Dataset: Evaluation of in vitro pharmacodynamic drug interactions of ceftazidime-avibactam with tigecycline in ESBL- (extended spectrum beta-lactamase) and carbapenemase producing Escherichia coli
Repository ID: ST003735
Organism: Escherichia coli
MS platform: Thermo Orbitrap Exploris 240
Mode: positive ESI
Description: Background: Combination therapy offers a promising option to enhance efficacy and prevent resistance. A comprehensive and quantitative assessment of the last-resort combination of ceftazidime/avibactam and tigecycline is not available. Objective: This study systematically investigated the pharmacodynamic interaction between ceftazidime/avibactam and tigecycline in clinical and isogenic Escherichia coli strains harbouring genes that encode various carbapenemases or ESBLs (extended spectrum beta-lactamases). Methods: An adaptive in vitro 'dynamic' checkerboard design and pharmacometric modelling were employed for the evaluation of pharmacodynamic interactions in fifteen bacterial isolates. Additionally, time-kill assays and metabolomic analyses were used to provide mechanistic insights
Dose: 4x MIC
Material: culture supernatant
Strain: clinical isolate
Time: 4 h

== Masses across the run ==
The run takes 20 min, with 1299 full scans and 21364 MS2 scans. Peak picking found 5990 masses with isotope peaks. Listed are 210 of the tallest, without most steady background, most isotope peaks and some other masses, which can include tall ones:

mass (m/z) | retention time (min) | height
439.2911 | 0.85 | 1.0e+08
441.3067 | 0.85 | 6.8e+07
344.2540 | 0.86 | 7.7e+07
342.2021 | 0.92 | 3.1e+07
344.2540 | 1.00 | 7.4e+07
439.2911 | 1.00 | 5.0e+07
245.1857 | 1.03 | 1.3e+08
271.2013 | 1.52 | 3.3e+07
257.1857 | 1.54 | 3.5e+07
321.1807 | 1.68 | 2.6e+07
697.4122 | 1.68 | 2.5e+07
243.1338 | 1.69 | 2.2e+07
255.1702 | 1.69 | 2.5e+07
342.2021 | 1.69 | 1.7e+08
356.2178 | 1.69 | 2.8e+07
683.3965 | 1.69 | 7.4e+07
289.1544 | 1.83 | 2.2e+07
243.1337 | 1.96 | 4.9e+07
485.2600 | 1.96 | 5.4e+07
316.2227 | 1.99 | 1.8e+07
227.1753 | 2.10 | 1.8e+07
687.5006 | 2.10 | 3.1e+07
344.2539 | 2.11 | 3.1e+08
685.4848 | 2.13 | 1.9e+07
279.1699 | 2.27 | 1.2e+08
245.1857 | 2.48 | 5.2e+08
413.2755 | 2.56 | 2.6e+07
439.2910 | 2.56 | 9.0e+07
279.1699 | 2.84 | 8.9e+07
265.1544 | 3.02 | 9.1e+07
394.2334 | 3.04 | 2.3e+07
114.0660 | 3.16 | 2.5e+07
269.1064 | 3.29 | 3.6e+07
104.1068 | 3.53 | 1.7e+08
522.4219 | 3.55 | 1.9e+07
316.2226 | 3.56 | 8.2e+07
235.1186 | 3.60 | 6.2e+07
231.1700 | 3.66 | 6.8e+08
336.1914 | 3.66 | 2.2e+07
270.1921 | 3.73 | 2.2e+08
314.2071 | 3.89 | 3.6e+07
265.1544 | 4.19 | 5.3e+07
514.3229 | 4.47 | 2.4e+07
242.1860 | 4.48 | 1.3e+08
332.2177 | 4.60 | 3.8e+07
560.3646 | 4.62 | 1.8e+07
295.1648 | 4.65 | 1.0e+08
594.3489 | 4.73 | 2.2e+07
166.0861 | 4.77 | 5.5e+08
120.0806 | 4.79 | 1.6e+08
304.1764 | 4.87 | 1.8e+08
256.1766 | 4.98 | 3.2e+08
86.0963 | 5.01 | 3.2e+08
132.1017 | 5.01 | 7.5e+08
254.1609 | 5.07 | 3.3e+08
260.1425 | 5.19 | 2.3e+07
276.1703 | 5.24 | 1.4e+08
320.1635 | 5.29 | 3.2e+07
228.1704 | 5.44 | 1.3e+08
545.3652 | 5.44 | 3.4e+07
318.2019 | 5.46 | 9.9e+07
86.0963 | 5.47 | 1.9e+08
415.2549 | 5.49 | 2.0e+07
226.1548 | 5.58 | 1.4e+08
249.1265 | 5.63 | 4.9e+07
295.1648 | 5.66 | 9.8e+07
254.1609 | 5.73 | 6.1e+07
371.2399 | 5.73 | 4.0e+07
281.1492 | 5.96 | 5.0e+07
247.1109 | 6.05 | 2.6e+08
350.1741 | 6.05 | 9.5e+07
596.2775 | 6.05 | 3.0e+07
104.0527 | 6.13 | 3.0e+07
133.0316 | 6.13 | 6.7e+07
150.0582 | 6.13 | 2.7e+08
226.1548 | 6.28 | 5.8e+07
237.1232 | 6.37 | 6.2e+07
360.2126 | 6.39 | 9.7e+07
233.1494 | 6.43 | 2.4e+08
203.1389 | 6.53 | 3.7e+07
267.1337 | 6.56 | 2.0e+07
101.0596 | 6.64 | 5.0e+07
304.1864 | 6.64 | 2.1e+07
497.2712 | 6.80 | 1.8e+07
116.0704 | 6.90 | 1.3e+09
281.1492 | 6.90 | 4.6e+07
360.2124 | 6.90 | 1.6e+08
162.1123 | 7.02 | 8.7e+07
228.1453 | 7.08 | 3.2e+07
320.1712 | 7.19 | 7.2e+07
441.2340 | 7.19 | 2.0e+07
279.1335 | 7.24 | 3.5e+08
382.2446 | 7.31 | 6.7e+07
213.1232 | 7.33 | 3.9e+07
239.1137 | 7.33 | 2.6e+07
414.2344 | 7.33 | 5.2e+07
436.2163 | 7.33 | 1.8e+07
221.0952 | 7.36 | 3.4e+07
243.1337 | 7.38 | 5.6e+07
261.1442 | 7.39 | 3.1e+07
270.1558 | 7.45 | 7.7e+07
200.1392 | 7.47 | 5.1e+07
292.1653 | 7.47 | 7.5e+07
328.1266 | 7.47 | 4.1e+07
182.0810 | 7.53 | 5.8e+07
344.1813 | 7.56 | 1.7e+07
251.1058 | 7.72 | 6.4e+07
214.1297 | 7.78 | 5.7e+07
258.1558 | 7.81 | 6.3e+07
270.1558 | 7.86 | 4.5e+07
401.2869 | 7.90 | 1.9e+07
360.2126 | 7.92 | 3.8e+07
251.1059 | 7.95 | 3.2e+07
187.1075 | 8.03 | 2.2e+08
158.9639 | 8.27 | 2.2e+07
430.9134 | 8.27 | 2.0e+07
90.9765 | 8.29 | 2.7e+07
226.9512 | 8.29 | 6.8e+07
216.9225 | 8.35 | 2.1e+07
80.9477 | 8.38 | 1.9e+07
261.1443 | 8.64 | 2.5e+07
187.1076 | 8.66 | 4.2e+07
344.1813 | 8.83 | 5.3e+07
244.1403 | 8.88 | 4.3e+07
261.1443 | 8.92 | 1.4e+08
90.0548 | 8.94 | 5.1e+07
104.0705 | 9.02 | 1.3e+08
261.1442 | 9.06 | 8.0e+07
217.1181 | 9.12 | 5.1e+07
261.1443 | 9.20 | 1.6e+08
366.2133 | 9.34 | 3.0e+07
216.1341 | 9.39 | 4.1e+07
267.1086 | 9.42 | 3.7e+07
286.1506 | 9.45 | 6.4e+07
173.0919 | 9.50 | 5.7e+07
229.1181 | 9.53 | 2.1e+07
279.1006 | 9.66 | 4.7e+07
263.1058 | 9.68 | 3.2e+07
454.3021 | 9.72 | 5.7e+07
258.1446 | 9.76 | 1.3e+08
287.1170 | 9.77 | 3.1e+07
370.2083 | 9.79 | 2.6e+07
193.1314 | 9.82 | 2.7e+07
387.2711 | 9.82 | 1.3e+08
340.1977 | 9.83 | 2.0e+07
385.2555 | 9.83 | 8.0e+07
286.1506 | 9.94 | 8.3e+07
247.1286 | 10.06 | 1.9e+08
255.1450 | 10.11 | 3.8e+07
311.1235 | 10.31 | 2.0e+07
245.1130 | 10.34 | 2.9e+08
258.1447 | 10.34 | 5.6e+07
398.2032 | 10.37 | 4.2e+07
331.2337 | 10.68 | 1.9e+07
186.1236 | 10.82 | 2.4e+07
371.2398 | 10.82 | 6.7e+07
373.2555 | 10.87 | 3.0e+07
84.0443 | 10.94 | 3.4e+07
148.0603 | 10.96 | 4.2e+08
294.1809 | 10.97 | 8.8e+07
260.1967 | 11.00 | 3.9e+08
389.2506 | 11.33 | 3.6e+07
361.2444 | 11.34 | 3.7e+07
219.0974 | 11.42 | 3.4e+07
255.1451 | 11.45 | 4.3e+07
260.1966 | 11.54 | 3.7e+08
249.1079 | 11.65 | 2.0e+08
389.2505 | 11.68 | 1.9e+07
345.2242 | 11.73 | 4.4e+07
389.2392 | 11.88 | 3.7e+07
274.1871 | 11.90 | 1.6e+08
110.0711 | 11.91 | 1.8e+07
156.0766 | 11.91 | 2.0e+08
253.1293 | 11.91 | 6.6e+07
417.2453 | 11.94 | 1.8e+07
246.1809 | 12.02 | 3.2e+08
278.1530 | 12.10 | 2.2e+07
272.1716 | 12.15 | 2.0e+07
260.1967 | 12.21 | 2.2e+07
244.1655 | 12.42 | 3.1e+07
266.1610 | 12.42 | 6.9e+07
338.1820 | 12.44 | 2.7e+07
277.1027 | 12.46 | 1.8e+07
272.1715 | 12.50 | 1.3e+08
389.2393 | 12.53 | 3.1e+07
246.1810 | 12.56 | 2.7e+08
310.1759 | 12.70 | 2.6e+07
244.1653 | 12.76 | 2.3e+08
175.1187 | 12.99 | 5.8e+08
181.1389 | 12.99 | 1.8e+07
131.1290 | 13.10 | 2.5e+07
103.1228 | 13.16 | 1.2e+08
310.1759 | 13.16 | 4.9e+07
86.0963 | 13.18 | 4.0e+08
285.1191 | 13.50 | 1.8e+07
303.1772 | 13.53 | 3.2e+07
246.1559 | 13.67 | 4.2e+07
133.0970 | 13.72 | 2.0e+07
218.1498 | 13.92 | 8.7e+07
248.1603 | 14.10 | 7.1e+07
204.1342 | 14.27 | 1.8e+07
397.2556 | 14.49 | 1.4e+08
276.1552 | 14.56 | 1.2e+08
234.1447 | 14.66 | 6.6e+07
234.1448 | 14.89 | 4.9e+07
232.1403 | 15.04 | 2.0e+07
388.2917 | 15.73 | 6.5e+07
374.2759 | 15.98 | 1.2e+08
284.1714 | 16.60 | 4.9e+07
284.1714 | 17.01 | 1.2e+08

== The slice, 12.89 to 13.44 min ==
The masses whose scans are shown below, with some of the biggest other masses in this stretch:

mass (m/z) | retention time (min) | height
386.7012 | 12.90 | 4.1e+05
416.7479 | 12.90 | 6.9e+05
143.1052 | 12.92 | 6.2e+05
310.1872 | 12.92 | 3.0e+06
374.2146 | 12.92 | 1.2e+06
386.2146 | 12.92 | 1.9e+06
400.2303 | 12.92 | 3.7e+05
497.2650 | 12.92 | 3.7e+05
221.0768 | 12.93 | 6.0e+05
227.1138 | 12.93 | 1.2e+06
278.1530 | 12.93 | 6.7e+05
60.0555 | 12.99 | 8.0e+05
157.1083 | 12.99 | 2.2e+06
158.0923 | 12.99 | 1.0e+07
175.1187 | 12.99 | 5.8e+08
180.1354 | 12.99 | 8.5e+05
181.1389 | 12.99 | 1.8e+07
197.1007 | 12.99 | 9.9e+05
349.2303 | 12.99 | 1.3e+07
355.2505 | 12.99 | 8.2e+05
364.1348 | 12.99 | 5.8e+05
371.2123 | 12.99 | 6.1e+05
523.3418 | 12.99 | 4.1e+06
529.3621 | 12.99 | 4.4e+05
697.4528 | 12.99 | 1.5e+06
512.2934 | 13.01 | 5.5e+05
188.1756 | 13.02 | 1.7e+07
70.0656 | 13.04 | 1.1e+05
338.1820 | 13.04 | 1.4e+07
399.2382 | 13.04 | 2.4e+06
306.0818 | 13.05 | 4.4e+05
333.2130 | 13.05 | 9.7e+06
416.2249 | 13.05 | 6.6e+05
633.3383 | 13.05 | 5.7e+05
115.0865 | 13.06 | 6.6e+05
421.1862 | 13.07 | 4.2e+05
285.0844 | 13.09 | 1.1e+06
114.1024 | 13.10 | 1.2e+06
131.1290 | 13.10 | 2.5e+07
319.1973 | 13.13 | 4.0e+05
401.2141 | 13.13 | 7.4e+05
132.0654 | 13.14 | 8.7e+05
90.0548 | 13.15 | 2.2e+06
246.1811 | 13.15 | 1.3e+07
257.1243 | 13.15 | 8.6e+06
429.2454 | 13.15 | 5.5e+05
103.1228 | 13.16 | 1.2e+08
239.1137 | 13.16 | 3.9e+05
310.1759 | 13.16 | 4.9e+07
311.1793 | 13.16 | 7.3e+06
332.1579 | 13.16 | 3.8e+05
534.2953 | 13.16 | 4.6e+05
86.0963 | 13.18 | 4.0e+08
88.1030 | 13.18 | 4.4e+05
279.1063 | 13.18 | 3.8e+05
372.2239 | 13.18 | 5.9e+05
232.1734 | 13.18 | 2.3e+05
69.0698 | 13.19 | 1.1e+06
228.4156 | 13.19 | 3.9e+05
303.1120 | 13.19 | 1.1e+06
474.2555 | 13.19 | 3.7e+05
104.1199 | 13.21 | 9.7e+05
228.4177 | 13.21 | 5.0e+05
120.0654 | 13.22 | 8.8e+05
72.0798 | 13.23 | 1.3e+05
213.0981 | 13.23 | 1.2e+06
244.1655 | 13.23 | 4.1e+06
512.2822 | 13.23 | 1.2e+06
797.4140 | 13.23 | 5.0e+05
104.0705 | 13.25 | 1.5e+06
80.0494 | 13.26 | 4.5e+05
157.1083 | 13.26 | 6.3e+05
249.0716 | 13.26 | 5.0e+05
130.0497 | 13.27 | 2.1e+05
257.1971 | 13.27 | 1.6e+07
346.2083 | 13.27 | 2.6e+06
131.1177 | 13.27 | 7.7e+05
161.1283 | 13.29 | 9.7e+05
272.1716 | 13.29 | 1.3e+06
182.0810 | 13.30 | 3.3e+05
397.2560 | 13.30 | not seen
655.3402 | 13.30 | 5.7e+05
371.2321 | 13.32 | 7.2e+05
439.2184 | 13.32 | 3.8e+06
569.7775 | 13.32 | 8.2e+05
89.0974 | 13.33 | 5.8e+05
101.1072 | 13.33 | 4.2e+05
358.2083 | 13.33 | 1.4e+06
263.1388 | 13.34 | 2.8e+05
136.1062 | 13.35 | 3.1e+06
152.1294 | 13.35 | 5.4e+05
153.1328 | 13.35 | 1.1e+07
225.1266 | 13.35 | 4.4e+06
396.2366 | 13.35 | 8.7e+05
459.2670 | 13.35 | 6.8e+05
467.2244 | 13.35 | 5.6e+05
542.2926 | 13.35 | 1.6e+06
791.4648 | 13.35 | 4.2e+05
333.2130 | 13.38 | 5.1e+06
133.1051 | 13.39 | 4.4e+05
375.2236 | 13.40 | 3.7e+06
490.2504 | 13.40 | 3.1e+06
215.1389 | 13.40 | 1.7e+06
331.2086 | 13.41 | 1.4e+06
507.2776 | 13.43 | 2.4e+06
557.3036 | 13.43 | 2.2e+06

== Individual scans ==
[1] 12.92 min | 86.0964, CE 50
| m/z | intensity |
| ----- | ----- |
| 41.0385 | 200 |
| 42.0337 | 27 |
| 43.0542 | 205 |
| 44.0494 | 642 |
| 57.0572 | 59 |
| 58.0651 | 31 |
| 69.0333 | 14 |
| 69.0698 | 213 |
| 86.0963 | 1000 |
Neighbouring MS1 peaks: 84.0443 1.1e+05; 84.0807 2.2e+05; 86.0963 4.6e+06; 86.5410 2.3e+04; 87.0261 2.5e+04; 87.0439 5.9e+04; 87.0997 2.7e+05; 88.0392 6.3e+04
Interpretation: Composition C5H12N+; not identified further.
Peaks:
- 41.0385 C3H5+ (loss of C2H7N)
- 42.0337 C2H4N+ (loss of C3H8)
- 43.0542 C3H7+ (loss of C2H5N)
- 44.0494 C2H6N+ (loss of C3H6)
- 58.0651 C3H8N+ (loss of C2H4)
- 69.0698 C5H9+ (loss of NH3)
- 86.0963 C5H12N+ precursor

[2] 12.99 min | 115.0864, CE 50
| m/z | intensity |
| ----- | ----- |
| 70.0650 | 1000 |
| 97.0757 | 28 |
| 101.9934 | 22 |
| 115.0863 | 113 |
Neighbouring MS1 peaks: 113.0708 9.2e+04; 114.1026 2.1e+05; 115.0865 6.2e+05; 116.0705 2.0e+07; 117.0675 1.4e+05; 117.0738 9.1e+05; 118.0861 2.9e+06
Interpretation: Composition C5H11N2O+; not identified further. Class: Carboxylic acids and derivatives.
Peaks:
- 70.0650 C4H8N+ (loss of CH3NO)
- 115.0863 C5H11N2O+ precursor

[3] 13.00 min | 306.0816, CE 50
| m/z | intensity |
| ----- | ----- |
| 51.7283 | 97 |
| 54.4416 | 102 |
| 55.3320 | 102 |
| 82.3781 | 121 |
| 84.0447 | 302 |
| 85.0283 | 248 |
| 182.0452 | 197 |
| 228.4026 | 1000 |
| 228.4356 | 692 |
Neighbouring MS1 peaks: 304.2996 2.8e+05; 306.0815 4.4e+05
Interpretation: C11H16NO9+; most likely C11H15NO9 as [M+H]+. No structure assigned. Some main peaks are unassigned, so the spectrum may be mixed.

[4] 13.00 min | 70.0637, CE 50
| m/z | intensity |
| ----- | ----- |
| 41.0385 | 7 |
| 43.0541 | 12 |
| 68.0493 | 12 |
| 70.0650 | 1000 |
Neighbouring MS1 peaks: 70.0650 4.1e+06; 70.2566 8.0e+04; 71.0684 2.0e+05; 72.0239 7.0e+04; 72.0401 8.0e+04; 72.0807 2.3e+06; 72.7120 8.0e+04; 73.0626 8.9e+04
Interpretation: Tentative composition C4H8N+.
Peaks:
- 41.0385 C3H5+ (loss of CH3N)
- 43.0541 C3H7+ (loss of HCN)
- 70.0650 C4H8N+ precursor

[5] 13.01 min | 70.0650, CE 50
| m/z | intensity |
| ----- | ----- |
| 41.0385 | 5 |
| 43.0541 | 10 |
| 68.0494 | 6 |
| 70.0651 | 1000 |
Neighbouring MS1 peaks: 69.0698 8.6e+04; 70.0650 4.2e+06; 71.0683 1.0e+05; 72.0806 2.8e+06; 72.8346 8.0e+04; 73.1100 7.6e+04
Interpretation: Composition C4H8N+; not identified further.
Peaks:
- 41.0385 C3H5+ (loss of CH3N)
- 43.0541 C3H7+ (loss of HCN)
- 70.0651 C4H8N+ precursor

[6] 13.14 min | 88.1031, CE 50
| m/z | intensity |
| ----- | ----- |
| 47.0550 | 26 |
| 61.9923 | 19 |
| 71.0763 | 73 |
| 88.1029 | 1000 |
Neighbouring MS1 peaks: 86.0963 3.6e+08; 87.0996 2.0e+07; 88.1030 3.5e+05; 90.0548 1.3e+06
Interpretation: Tentative composition C5H12N+. The selected precursor is its M+2 isotope peak.

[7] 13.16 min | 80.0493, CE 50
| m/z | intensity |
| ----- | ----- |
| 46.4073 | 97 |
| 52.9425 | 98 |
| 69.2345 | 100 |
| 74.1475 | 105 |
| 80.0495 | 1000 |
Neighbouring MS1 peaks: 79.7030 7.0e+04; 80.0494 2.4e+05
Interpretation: Tentative composition C5H6N+. This ion alone may not settle the call.

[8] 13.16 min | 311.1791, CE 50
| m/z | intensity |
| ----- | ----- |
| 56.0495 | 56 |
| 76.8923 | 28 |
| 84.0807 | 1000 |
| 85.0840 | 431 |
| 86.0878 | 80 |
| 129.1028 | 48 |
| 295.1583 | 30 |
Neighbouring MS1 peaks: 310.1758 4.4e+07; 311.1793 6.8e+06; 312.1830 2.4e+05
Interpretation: Tentatively H-Lys-Tyr-OH, NCCCCC(N)C(=O)NC(Cc1ccc(O)cc1)C(=O)O or a related isomer (C15H23N3O4, [M+H]+). Class: Carboxylic acids and derivatives. The selected precursor is its M+1 isotope peak.

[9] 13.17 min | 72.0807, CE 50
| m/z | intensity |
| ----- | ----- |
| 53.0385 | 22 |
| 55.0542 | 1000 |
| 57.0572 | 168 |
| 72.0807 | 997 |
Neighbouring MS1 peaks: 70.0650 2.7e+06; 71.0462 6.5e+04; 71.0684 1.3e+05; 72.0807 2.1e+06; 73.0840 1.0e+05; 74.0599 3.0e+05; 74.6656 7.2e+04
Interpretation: Composition C4H10N+; not identified further.
Peaks:
- 55.0542 C4H7+ (loss of NH3)
- 72.0807 C4H10N+ precursor

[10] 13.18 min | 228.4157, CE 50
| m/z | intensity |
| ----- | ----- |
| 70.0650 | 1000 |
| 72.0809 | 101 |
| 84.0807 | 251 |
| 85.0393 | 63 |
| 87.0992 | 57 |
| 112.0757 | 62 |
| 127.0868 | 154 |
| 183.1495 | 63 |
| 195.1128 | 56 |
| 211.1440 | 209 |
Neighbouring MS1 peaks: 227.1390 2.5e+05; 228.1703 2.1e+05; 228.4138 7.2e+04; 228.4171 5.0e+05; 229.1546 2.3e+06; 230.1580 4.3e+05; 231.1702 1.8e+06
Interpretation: Formula: undetermined. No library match.

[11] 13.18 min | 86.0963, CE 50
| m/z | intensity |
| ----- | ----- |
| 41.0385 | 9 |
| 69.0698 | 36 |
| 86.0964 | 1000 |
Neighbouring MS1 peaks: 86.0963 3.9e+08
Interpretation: Composition C5H12N+; not identified further. May be an in-source fragment.
Peaks:
- 41.0385 C3H5+ (loss of C2H7N)
- 69.0698 C5H9+ (loss of NH3)
- 86.0964 C5H12N+ precursor

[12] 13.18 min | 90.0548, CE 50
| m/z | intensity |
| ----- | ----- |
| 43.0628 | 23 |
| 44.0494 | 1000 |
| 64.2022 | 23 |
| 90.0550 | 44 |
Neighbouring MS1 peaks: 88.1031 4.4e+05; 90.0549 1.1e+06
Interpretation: C3H8NO2+; most likely C3H7NO2 as [M+H]+. No structure assigned. A better scan would help confirm this.
Chance of each structure for C3H7NO2 [M+H]+:
- Alanine, CC(N)C(=O)O (0.31)
- beta-Alanine, NCCC(=O)O (0.03)
- Sarcosine, CNCC(=O)O (0.03)
- none of these (0.63)
Peaks:
- 44.0494 C2H6N+ (loss of CH2O2)
- 90.0550 C3H8NO2+ precursor

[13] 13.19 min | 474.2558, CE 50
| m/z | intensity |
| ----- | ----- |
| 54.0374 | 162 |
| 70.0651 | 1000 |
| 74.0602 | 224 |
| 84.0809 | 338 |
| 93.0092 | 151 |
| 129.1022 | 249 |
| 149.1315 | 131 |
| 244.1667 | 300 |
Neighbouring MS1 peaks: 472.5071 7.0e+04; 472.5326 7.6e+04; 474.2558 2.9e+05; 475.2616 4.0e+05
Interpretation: Small ions: 129.1022 C6H13N2O+, 84.0809 C5H10N+, 74.0602 C3H8NO+, 70.0651 C4H8N+. Often a marker: 84.0809 (lysine or pipecolate immonium), 70.0651 (proline immonium); isomers are possible. Formula: undetermined. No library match.

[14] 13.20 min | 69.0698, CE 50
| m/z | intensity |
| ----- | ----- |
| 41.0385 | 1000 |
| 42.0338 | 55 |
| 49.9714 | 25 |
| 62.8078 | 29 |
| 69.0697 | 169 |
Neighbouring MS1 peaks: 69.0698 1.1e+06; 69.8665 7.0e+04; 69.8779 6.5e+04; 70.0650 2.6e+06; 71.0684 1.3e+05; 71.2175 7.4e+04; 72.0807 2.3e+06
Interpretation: This mass peaks at the same time as that of scan 1, whose fragments include this mass, so it may be a piece broken off in the ion source. Without that clue: Tentative composition C5H9+. May be an in-source fragment.
Peaks:
- 41.0385 C3H5+ (loss of C2H4)
- 69.0697 C5H9+ precursor

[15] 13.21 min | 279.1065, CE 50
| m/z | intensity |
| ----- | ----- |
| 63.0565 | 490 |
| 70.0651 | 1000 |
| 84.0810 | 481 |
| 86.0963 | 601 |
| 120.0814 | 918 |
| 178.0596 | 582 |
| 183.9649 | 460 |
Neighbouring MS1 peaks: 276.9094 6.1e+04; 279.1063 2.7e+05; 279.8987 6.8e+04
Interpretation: Tentatively Thr-His, CC(O)C(N)C(=O)NC(Cc1cnc[nH]1)C(=O)O or a related isomer (C10H16N4O4, [M+Na]+). Class: Carboxylic acids and derivatives. This ion alone may not settle the call.
Peaks:
- 70.0651 C4H8N+
- 84.0810 C5H10N+
- 86.0963 C5H12N+
- 120.0814 C8H10N+

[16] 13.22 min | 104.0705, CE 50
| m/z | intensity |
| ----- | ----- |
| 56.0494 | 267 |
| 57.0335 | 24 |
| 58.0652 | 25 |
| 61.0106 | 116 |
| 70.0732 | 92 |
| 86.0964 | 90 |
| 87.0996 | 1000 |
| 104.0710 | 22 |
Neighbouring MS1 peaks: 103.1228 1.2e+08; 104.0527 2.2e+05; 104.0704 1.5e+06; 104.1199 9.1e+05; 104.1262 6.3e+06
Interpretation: C4H10NO2+; most likely C4H9NO2 as [M+H]+. No structure assigned. Some main peaks are unassigned, so the spectrum may be mixed. The spectrum may be mixed.

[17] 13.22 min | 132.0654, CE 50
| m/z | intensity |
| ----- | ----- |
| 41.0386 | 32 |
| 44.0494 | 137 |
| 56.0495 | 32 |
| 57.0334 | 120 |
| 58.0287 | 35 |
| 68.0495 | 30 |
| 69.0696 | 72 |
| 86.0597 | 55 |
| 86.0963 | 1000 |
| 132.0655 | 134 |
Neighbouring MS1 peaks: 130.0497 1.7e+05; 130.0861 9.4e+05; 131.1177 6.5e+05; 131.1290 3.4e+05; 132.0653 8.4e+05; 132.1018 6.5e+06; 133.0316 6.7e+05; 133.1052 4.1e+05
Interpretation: Composition C5H10NO3+; not identified further. Some main peaks are unassigned, so the spectrum may be mixed. The spectrum may be mixed.

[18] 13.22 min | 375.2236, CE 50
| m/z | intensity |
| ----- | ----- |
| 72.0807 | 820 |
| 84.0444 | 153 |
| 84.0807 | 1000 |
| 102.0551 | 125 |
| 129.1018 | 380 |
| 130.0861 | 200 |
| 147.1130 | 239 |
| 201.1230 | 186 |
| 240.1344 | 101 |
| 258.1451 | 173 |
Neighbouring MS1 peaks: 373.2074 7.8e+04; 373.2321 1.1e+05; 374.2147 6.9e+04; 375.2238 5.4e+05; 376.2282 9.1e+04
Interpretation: Tentatively glutamylvalyllysine, CC(C)C(NC(=O)C(N)CCC(=O)O)C(=O)NC(CCCCN)C(=O)O or a related isomer (C16H30N4O6, [M+H]+). Class: Polypeptides.
Chance of each structure for C16H30N4O6 [M+H]+:
- glutamylvalyllysine, CC(C)C(NC(=O)C(N)CCC(=O)O)C(=O)NC(CCCCN)C(=O)O (0.34)
- none of these (0.66)
Peaks:
- 72.0807 C4H10N+
- 84.0444 C4H6NO+
- 84.0807 C5H10N+
- 102.0551 C4H8NO2+
- 129.1018 C6H13N2O+
- 130.0861 C6H12NO2+
- 147.1130 C6H15N2O2+
- 201.1230 C9H17N2O3+
- 240.1344 C11H18N3O3+
- 258.1451 C11H20N3O4+

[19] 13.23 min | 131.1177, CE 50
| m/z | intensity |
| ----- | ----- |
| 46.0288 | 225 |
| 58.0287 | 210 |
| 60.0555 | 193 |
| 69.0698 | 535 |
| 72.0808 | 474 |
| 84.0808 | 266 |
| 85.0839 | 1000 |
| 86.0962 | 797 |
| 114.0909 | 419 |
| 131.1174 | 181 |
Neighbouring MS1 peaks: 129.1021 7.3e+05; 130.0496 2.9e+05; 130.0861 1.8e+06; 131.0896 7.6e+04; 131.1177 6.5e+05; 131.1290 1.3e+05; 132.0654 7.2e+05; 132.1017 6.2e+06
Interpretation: C6H15N2O+; most likely C6H14N2O as [M+H]+. No structure assigned. Class: Carboxylic acids and derivatives.
Chance of each structure for C6H14N2O [M+H]+:
- N-(5-aminopentyl)formamide, NCCCCCNC=O (0.45)
- none of these (0.55)
Peaks:
- 46.0288 CH4NO+ (loss of C5H11N)
- 58.0287 C2H4NO+ (loss of C4H11N)
- 69.0698 C5H9+ (loss of CH6N2O)
- 72.0808 C4H10N+ (loss of C2H5NO)
- 84.0808 C5H10N+ (loss of CH5NO)
- 86.0962 C5H12N+ (loss of CH3NO)
- 114.0909 C6H12NO+ (loss of NH3)
- 131.1174 C6H15N2O+ precursor

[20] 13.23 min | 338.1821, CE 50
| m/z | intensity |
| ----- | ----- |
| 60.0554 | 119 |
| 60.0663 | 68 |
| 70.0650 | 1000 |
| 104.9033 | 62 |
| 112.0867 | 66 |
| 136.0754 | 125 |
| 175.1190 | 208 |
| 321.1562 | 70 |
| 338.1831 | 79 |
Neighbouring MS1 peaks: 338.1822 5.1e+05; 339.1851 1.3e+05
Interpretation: Tentatively Arginyltyrosine, N=C(N)NCCCC(N)C(=O)NC(Cc1ccc(O)cc1)C(=O)O or a related isomer (C15H23N5O4, [M+H]+). Class: Carboxylic acids and derivatives.
Chance of each structure for C15H23N5O4 [M+H]+:
- Arginyltyrosine, N=C(N)NCCCC(N)C(=O)NC(Cc1ccc(O)cc1)C(=O)O (0.17)
- Kyotorphin, N=C(N)NCCCC(NC(=O)C(N)Cc1ccc(O)cc1)C(=O)O (0.10)
- none of these (0.73)
Peaks:
- 70.0650 C4H8N+
- 112.0867 C5H10N3+
- 136.0754 C8H10NO+
- 175.1190 C6H15N4O2+
- 321.1562 C15H21N4O4+ (loss of NH3)
- 338.1831 C15H24N5O4+ precursor

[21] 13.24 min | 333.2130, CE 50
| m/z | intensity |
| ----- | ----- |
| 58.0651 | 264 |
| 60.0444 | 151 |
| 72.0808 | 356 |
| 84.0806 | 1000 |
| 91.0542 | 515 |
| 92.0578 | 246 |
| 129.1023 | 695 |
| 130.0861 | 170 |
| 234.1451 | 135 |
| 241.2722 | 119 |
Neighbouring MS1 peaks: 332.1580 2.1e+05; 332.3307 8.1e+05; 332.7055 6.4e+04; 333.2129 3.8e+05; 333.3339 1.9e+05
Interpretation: Tentatively valylseryllysine, CC(C)C(N)C(=O)NC(CO)C(=O)NC(CCCCN)C(=O)O or a related isomer (C14H28N4O5, [M+H]+).
Chance of each structure for C14H28N4O5 [M+H]+:
- valylseryllysine, CC(C)C(N)C(=O)NC(CO)C(=O)NC(CCCCN)C(=O)O (0.30)
- serylvalyllysine, CC(C)C(NC(=O)C(N)CO)C(=O)NC(CCCCN)C(=O)O (0.08)
- none of these (0.62)
Peaks:
- 58.0651 C3H8N+
- 60.0444 C2H6NO+
- 72.0808 C4H10N+
- 84.0806 C5H10N+
- 91.0542 C7H7+
- 129.1023 C6H13N2O+
- 130.0861 C6H12NO2+
- 234.1451 C9H20N3O4+ (loss of C5H9NO)

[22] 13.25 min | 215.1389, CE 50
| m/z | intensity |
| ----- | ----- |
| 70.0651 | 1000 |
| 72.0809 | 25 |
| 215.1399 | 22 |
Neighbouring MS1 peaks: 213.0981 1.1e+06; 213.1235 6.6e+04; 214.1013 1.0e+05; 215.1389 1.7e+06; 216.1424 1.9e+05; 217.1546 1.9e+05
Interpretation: Likely H-Pro-Val-OH, CC(C)C(NC(=O)C1CCCN1)C(=O)O or a close isomer (C10H18N2O3, [M+H]+). Class: Carboxylic acids and derivatives.
Peaks:
- 70.0651 C4H8N+
- 215.1399 C10H19N2O3+ precursor

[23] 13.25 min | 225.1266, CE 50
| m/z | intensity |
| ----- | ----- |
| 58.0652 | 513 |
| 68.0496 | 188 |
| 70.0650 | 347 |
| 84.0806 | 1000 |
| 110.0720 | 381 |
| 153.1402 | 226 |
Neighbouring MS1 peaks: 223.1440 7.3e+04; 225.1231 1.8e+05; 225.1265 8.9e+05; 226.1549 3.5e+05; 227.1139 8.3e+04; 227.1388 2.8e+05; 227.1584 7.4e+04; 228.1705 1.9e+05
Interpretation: Composition C8H21N2O3S+; not identified further. Class: Organic sulfonic acids and derivatives. A better scan would help confirm this.
Peaks:
- 58.0652 C3H8N+
- 68.0496 C4H6N+
- 70.0650 C4H8N+
- 84.0806 C5H10N+

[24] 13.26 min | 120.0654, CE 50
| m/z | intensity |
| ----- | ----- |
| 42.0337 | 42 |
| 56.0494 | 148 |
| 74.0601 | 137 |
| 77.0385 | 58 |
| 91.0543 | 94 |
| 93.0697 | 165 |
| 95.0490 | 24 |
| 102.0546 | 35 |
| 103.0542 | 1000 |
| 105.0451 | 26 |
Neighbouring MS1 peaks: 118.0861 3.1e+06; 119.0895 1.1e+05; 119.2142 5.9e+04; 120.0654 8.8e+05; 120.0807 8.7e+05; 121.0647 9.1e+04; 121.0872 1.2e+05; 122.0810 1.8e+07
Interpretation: Composition C4H10NO3+; not identified further.

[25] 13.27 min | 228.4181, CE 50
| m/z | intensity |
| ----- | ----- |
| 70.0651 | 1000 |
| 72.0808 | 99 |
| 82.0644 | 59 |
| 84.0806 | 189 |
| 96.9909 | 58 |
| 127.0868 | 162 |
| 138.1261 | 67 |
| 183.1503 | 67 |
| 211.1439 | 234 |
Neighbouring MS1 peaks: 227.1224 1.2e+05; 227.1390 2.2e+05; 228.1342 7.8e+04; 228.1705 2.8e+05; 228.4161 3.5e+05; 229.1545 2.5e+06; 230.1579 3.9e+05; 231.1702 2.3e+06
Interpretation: Formula: undetermined. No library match. The spectrum may be mixed.

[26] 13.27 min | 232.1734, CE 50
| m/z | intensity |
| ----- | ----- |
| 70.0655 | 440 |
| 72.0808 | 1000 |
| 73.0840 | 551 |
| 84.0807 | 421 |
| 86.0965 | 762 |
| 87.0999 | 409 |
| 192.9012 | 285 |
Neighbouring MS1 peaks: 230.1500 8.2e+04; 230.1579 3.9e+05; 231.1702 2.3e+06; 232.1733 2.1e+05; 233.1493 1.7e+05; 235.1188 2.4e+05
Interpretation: Tentatively ValylIsoleucine, CCC(C)C(NC(=O)C(N)C(C)C)C(=O)O or a related isomer (C11H22N2O3, [M+H]+). Class: Carboxylic acids and derivatives. The selected precursor is its M+1 isotope peak.

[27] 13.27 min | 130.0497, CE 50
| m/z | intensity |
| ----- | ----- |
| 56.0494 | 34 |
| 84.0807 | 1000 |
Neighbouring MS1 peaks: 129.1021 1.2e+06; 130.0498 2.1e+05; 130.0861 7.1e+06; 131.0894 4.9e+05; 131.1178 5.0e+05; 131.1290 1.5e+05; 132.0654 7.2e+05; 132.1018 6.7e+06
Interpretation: Tentative composition C5H8NO3+. Some main peaks are unassigned, so the spectrum may be mixed. The spectrum may be mixed.

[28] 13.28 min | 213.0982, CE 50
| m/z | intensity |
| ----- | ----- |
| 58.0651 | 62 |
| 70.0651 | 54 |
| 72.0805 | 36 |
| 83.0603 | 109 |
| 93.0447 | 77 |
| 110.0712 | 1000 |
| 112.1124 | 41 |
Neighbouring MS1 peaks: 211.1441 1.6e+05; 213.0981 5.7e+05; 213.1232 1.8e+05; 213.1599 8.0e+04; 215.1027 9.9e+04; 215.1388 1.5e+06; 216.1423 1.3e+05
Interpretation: Tentatively Histidylglycine, NC(Cc1c[nH]cn1)C(=O)NCC(=O)O or a related isomer (C8H12N4O3, [M+H]+). Class: Carboxylic acids and derivatives.
Peaks:
- 58.0651 C3H8N+
- 70.0651 C4H8N+
- 83.0603 C4H7N2+
- 93.0447 C5H5N2+
- 110.0712 C5H8N3+

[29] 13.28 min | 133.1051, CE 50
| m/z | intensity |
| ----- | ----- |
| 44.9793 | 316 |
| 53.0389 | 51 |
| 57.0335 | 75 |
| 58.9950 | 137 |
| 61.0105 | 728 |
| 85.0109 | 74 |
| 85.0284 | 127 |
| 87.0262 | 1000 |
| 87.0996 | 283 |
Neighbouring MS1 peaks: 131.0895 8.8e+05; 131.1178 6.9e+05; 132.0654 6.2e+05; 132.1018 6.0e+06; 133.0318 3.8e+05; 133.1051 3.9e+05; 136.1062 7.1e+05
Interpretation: Composition C6H14NO2+; not identified further. The selected precursor is its M+1 isotope peak.

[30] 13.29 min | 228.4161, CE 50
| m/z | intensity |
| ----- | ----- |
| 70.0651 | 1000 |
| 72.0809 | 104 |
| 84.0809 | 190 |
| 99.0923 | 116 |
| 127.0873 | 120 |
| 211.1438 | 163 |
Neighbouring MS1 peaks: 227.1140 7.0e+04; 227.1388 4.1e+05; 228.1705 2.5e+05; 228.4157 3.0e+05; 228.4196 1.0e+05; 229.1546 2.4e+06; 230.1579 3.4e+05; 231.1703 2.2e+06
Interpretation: Formula: undetermined. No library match. The spectrum may be mixed.

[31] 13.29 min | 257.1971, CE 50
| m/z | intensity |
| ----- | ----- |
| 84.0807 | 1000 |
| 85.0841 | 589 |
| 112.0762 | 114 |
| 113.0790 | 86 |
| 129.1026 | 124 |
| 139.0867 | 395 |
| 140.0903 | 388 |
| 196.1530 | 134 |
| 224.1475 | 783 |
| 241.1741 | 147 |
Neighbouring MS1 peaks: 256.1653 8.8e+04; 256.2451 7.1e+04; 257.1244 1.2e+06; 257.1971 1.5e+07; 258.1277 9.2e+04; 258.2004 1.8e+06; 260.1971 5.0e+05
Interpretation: Composition C12H25N4O2+; not identified further. A better scan would help confirm this. Some main peaks are unassigned, so the spectrum may be mixed.

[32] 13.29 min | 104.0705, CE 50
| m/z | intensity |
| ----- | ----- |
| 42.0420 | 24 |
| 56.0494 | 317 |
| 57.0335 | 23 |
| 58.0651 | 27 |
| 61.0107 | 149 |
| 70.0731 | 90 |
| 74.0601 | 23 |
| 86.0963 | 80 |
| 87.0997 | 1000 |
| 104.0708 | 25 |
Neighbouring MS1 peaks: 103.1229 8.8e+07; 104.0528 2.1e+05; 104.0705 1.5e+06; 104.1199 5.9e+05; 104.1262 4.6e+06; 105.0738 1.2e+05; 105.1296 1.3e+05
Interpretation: C4H10NO2+; most likely C4H9NO2 as [M+H]+. No structure assigned. Some main peaks are unassigned, so the spectrum may be mixed. The spectrum may be mixed.

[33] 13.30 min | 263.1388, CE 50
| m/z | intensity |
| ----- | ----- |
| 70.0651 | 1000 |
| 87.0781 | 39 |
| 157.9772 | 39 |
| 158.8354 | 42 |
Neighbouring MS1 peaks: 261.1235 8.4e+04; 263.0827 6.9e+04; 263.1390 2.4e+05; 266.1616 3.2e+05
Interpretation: C14H19N2O3+; most likely C14H18N2O3 as [M+H]+. No structure assigned.
Chance of each structure for C14H18N2O3 [M+H]+:
- Prolylyphenylalanine, O=C(O)C(Cc1ccccc1)NC(=O)C1CCCN1 (0.29)
- none of these (0.71)
Peaks:
- 70.0651 C4H8N+

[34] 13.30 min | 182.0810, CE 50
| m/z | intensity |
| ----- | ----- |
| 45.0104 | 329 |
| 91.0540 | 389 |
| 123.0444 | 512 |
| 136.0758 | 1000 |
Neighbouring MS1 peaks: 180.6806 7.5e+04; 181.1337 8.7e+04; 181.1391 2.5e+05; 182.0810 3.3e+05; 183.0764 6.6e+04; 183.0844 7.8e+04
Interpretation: C9H12NO3+; most likely C9H11NO3 as [M+H]+. No structure assigned.
Peaks:
- 91.0540 C7H7+ (loss of C2H5NO3)
- 123.0444 C7H7O2+ (loss of C2H5NO)
- 136.0758 C8H10NO+ (loss of CH2O2)

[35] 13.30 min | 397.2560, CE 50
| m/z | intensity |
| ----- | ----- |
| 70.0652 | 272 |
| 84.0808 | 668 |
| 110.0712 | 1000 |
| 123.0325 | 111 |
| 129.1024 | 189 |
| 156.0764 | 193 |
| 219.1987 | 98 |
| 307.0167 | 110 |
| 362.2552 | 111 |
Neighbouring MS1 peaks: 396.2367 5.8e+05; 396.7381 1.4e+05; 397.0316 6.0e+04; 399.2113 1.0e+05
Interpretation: Tentatively CC(C)CC(NC(=O)C(N)CCCCN)C(=O)NC(Cc1cnc[nH]1)C(=O)O or a related isomer (C18H32N6O4, [M+H]+). Class: Polypeptides.
Chance of each structure for C18H32N6O4 [M+H]+:
- CC(C)CC(NC(=O)C(N)CCCCN)C(=O)NC(Cc1cnc[nH]1)C(=O)O (0.07)
- CCC(C)C(NC(=O)C(N)CCCCN)C(=O)NC(Cc1cnc[nH]1)C(=O)O (0.07)
- none of these (0.86)
Peaks:
- 70.0652 C4H8N+
- 84.0808 C5H10N+
- 110.0712 C5H8N3+
- 129.1024 C6H13N2O+
- 156.0764 C6H10N3O2+

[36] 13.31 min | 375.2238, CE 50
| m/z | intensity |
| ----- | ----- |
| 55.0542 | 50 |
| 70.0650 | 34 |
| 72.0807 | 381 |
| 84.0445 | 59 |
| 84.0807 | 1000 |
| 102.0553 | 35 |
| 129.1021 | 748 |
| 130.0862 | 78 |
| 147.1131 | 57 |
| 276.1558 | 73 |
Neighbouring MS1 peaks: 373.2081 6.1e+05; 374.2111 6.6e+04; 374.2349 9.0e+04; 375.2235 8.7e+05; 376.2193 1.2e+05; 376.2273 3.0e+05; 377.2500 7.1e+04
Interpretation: C16H31N4O6+; most likely C16H30N4O6 as [M+H]+. No structure assigned.
Peaks:
- 55.0542 C4H7+
- 72.0807 C4H10N+
- 84.0445 C4H6NO+
- 84.0807 C5H10N+
- 129.1021 C6H13N2O+
- 130.0862 C6H12NO2+
- 147.1131 C6H15N2O2+
- 276.1558 C11H22N3O5+ (loss of C5H9NO)

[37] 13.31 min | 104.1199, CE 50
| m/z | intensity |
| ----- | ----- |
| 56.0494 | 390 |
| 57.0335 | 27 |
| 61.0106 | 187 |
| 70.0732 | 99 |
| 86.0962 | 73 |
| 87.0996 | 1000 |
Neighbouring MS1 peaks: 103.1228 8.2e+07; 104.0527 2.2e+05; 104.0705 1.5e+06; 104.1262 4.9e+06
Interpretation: Formula: undetermined. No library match. The spectrum may be mixed.

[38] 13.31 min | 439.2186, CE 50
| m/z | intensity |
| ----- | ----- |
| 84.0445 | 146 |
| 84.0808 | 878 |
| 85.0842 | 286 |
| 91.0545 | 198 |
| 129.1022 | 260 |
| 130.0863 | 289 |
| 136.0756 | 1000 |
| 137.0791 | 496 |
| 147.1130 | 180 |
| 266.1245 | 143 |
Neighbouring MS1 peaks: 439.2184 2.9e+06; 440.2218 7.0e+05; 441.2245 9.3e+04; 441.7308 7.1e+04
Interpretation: C20H31N4O7+; most likely C20H30N4O7 as [M+H]+. No structure assigned.
Peaks:
- 84.0445 C4H6NO+
- 84.0808 C5H10N+
- 91.0545 C7H7+
- 129.1022 C6H13N2O+
- 130.0863 C6H12NO2+
- 136.0756 C8H10NO+
- 147.1130 C6H15N2O2+

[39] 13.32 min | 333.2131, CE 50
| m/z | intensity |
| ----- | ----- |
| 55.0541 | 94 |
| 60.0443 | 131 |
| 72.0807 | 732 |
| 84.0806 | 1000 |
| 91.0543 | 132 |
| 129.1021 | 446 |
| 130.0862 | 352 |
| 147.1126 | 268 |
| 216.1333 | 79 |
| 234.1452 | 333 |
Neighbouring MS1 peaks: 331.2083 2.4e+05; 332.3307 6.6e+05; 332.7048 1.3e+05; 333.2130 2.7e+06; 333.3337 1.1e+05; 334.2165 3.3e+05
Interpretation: Tentatively valylseryllysine, CC(C)C(N)C(=O)NC(CO)C(=O)NC(CCCCN)C(=O)O or a related isomer (C14H28N4O5, [M+H]+).
Peaks:
- 55.0541 C4H7+
- 60.0443 C2H6NO+
- 72.0807 C4H10N+
- 84.0806 C5H10N+
- 91.0543 C7H7+
- 129.1021 C6H13N2O+
- 130.0862 C6H12NO2+
- 147.1126 C6H15N2O2+
- 216.1333 C9H18N3O3+
- 234.1452 C9H20N3O4+ (loss of C5H9NO)

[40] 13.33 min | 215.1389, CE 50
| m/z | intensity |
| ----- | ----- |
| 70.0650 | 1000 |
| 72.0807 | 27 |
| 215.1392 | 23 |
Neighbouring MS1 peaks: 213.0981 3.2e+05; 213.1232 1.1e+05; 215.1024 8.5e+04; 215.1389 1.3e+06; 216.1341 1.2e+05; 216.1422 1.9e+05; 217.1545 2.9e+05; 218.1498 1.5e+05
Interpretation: Likely H-Pro-Val-OH, CC(C)C(NC(=O)C1CCCN1)C(=O)O or a close isomer (C10H18N2O3, [M+H]+). Class: Carboxylic acids and derivatives.
Peaks:
- 70.0650 C4H8N+
- 215.1392 C10H19N2O3+ precursor

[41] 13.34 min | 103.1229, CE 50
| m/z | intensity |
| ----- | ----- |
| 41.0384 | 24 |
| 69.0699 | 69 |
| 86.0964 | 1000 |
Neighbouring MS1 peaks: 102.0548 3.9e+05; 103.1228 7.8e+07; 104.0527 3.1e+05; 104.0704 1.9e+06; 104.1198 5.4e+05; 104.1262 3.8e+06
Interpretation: C5H14N2, seen as [M+H]+; assigned to Cadaverine, NCCCCCN.
Chance of each structure for C5H14N2 [M+H]+:
- Cadaverine, NCCCCCN (0.91)
- none of these (0.09)
Peaks:
- 86.0964 C5H12N+ (loss of NH3)

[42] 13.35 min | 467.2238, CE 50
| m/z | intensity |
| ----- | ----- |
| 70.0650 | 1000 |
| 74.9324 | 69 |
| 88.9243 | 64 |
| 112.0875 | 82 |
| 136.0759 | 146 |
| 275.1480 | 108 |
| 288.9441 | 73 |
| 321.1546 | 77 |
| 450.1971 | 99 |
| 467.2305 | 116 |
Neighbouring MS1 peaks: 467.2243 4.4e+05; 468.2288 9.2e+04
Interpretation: Tentatively Arg-Tyr-Glu, NC(N)=NCCCC(N)C(=O)NC(Cc1ccc(O)cc1)C(=O)NC(CCC(=O)O)C(=O)O or a related isomer (C20H30N6O7, [M+H]+). Class: Polypeptides.
Chance of each structure for C20H30N6O7 [M+H]+:
- Arg-Tyr-Glu, NC(N)=NCCCC(N)C(=O)NC(Cc1ccc(O)cc1)C(=O)NC(CCC(=O)O)C(=O)O (0.30)
- none of these (0.70)
Peaks:
- 70.0650 C4H8N+
- 112.0875 C5H10N3+
- 136.0759 C8H10NO+
- 275.1480 C13H23O6+
- 321.1546 C15H21N4O4+
- 450.1971 C20H28N5O7+ (loss of NH3)

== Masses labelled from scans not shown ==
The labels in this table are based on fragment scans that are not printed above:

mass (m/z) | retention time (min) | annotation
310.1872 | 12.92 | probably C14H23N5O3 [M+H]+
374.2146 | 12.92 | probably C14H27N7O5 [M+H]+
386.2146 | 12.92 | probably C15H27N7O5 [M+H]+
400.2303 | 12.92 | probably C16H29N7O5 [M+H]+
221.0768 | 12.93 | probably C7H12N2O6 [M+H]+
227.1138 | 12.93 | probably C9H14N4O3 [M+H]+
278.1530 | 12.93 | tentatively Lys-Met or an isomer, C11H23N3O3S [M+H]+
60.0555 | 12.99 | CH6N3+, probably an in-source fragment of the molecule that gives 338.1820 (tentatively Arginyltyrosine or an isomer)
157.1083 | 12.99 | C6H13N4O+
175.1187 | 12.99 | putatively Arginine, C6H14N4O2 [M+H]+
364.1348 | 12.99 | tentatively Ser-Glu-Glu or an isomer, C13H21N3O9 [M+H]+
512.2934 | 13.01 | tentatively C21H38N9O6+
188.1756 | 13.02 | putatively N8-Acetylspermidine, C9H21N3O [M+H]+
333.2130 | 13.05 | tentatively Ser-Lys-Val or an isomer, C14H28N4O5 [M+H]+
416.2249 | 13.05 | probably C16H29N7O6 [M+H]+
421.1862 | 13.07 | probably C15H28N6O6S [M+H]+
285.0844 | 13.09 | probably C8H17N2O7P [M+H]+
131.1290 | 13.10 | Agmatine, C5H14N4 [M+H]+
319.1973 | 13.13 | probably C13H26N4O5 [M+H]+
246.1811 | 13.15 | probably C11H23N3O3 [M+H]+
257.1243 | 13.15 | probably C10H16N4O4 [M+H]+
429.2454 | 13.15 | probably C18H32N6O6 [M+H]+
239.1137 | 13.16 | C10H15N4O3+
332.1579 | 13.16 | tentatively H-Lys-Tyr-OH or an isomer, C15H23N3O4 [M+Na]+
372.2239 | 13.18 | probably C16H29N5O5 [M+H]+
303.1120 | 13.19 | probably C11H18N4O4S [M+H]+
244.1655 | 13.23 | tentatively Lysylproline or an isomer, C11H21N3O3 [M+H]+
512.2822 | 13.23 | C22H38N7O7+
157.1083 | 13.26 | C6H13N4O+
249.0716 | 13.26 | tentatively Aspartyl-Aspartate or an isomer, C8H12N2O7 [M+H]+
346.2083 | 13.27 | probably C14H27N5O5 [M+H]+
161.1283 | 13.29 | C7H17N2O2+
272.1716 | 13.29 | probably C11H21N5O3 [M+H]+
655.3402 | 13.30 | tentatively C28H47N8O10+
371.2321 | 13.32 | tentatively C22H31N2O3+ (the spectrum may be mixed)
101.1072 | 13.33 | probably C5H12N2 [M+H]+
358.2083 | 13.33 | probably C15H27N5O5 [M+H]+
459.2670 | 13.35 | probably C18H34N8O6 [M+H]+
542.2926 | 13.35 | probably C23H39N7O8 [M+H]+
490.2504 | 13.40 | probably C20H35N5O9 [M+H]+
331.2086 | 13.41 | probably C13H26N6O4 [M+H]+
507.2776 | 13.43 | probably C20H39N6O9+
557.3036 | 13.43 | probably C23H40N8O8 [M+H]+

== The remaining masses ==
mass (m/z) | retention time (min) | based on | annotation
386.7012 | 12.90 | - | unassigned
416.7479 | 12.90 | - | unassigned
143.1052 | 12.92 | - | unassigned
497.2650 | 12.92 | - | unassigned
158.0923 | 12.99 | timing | probably [M+H-NH3]+ of the molecule that gives 175.1187 (putatively Arginine)
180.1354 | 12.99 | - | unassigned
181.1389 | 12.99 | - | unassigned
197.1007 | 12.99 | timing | probably [M+Na]+ of the molecule that gives 175.1187 (putatively Arginine)
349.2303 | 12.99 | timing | probably [2M+H]+ of the molecule that gives 175.1187 (putatively Arginine)
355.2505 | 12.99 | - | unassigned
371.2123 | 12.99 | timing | probably [2M+Na]+ of the molecule that gives 175.1187 (putatively Arginine)
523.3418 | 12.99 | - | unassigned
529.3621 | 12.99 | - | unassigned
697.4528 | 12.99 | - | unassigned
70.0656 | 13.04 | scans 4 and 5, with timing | C4H8N+, probably an in-source fragment of the molecule that gives 338.1820 (tentatively Arginyltyrosine or an isomer)
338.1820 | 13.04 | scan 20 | tentatively Arginyltyrosine or an isomer, C15H23N5O4 [M+H]+
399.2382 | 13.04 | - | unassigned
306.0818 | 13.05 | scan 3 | probably C11H15NO9 [M+H]+ (the spectrum may be mixed)
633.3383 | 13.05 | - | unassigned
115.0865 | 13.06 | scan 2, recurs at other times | C5H11N2O+ (perhaps background, or a peak's tail)
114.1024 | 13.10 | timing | probably [M+H-NH3]+ of the molecule that gives 131.1290 (Agmatine)
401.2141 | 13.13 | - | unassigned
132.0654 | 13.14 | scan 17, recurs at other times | probably C5H10NO3+ (the spectrum may be mixed) (perhaps background, or a peak's tail)
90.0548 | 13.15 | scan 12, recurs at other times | probably C3H7NO2 [M+H]+ (perhaps background, or a peak's tail)
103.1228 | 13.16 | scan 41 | Cadaverine, C5H14N2 [M+H]+
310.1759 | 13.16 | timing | probably [M+H]+ of the molecule that gives 332.1579 (tentatively H-Lys-Tyr-OH or an isomer)
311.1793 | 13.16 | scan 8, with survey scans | probably an isotope peak of 310.1759
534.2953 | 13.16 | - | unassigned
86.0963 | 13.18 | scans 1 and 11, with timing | probably [M+H-NH3]+ of the molecule that gives 103.1228 (Cadaverine)
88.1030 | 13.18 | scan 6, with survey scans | probably an isotope peak of 86.0963
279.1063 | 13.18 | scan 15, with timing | probably [M+Na]+ of the molecule that gives 257.1243 (C10H16N4O4)
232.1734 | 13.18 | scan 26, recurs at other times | perhaps an isotope peak of C11H23N2O3+ (perhaps background, or a peak's tail)
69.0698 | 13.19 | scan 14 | tentatively C5H9+
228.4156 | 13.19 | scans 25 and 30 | unassigned
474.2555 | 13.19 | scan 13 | unassigned
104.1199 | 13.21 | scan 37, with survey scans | probably an isotope peak of 103.1228
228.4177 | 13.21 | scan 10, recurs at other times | unassigned (perhaps background, or a peak's tail)
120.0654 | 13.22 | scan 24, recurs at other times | probably C4H10NO3+ (perhaps background, or a peak's tail)
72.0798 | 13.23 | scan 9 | C4H10N+
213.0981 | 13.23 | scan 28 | tentatively Histidylglycine or an isomer, C8H12N4O3 [M+H]+
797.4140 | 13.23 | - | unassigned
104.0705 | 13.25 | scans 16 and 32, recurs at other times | probably C4H9NO2 [M+H]+ (the spectrum may be mixed) (perhaps background, or a peak's tail)
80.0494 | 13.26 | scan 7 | tentatively C5H6N+
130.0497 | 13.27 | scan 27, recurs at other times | tentatively C5H8NO3+ (the spectrum may be mixed) (perhaps background, or a peak's tail)
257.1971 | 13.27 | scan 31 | probably C12H25N4O2+ (the spectrum may be mixed)
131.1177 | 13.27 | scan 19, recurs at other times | probably C6H14N2O [M+H]+ (perhaps background, or a peak's tail)
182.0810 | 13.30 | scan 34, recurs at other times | probably C9H11NO3 [M+H]+ (perhaps background, or a peak's tail)
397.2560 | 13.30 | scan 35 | tentatively CC(C)CC(NC(=O)C(N)CCCCN)C(=O)NC(Cc1cnc[nH]1)C(=O)O or an isomer, C18H32N6O4 [M+H]+ (not in the survey scan, so doubtful)
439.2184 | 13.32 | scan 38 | probably C20H30N4O7 [M+H]+
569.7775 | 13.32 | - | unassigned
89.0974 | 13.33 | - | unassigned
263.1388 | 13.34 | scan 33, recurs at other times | probably C14H18N2O3 [M+H]+ (perhaps background, or a peak's tail)
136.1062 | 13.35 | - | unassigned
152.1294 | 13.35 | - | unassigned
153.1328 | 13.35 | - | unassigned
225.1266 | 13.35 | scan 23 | probably C8H21N2O3S+
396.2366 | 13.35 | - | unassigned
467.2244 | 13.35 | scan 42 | tentatively Arg-Tyr-Glu or an isomer, C20H30N6O7 [M+H]+
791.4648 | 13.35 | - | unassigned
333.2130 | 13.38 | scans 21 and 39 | tentatively valylseryllysine or an isomer, C14H28N4O5 [M+H]+
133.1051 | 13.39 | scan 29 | perhaps an isotope peak of C6H14NO2+
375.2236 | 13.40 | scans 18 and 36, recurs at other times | tentatively glutamylvalyllysine or an isomer, C16H30N4O6 [M+H]+ (perhaps background, or a peak's tail)
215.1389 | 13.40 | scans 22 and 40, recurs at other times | likely H-Pro-Val-OH or an isomer, C10H18N2O3 [M+H]+ (perhaps background, or a peak's tail)

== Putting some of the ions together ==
- At 12.99 min, 5 masses probably come from one molecule, putatively Arginine (C6H14N4O2): 175.1187 [M+H]+, 197.1007 [M+Na]+, 349.2303 [2M+H]+, 371.2123 [2M+Na]+ and 158.0923 [M+H-NH3]+.
- At 13.04 min, 3 masses probably come from one molecule, tentatively Arginyltyrosine or an isomer (C15H23N5O4): 338.1820 [M+H]+, 60.0555 fragment and 70.0656 fragment.
- At 13.10 min, 2 masses probably come from one molecule, Agmatine (C5H14N4): 131.1290 [M+H]+ and 114.1024 [M+H-NH3]+.
- At 13.15 min, 2 masses probably come from one molecule, C10H16N4O4: 257.1243 [M+H]+ and 279.1063 [M+Na]+.
- At 13.16 min, 2 masses probably come from one molecule, Cadaverine (C5H14N2): 103.1228 [M+H]+ and 86.0963 [M+H-NH3]+.
- At 13.16 min, 2 masses probably come from one molecule, tentatively H-Lys-Tyr-OH or an isomer (C15H23N3O4): 332.1579 [M+Na]+ and 310.1759 [M+H]+.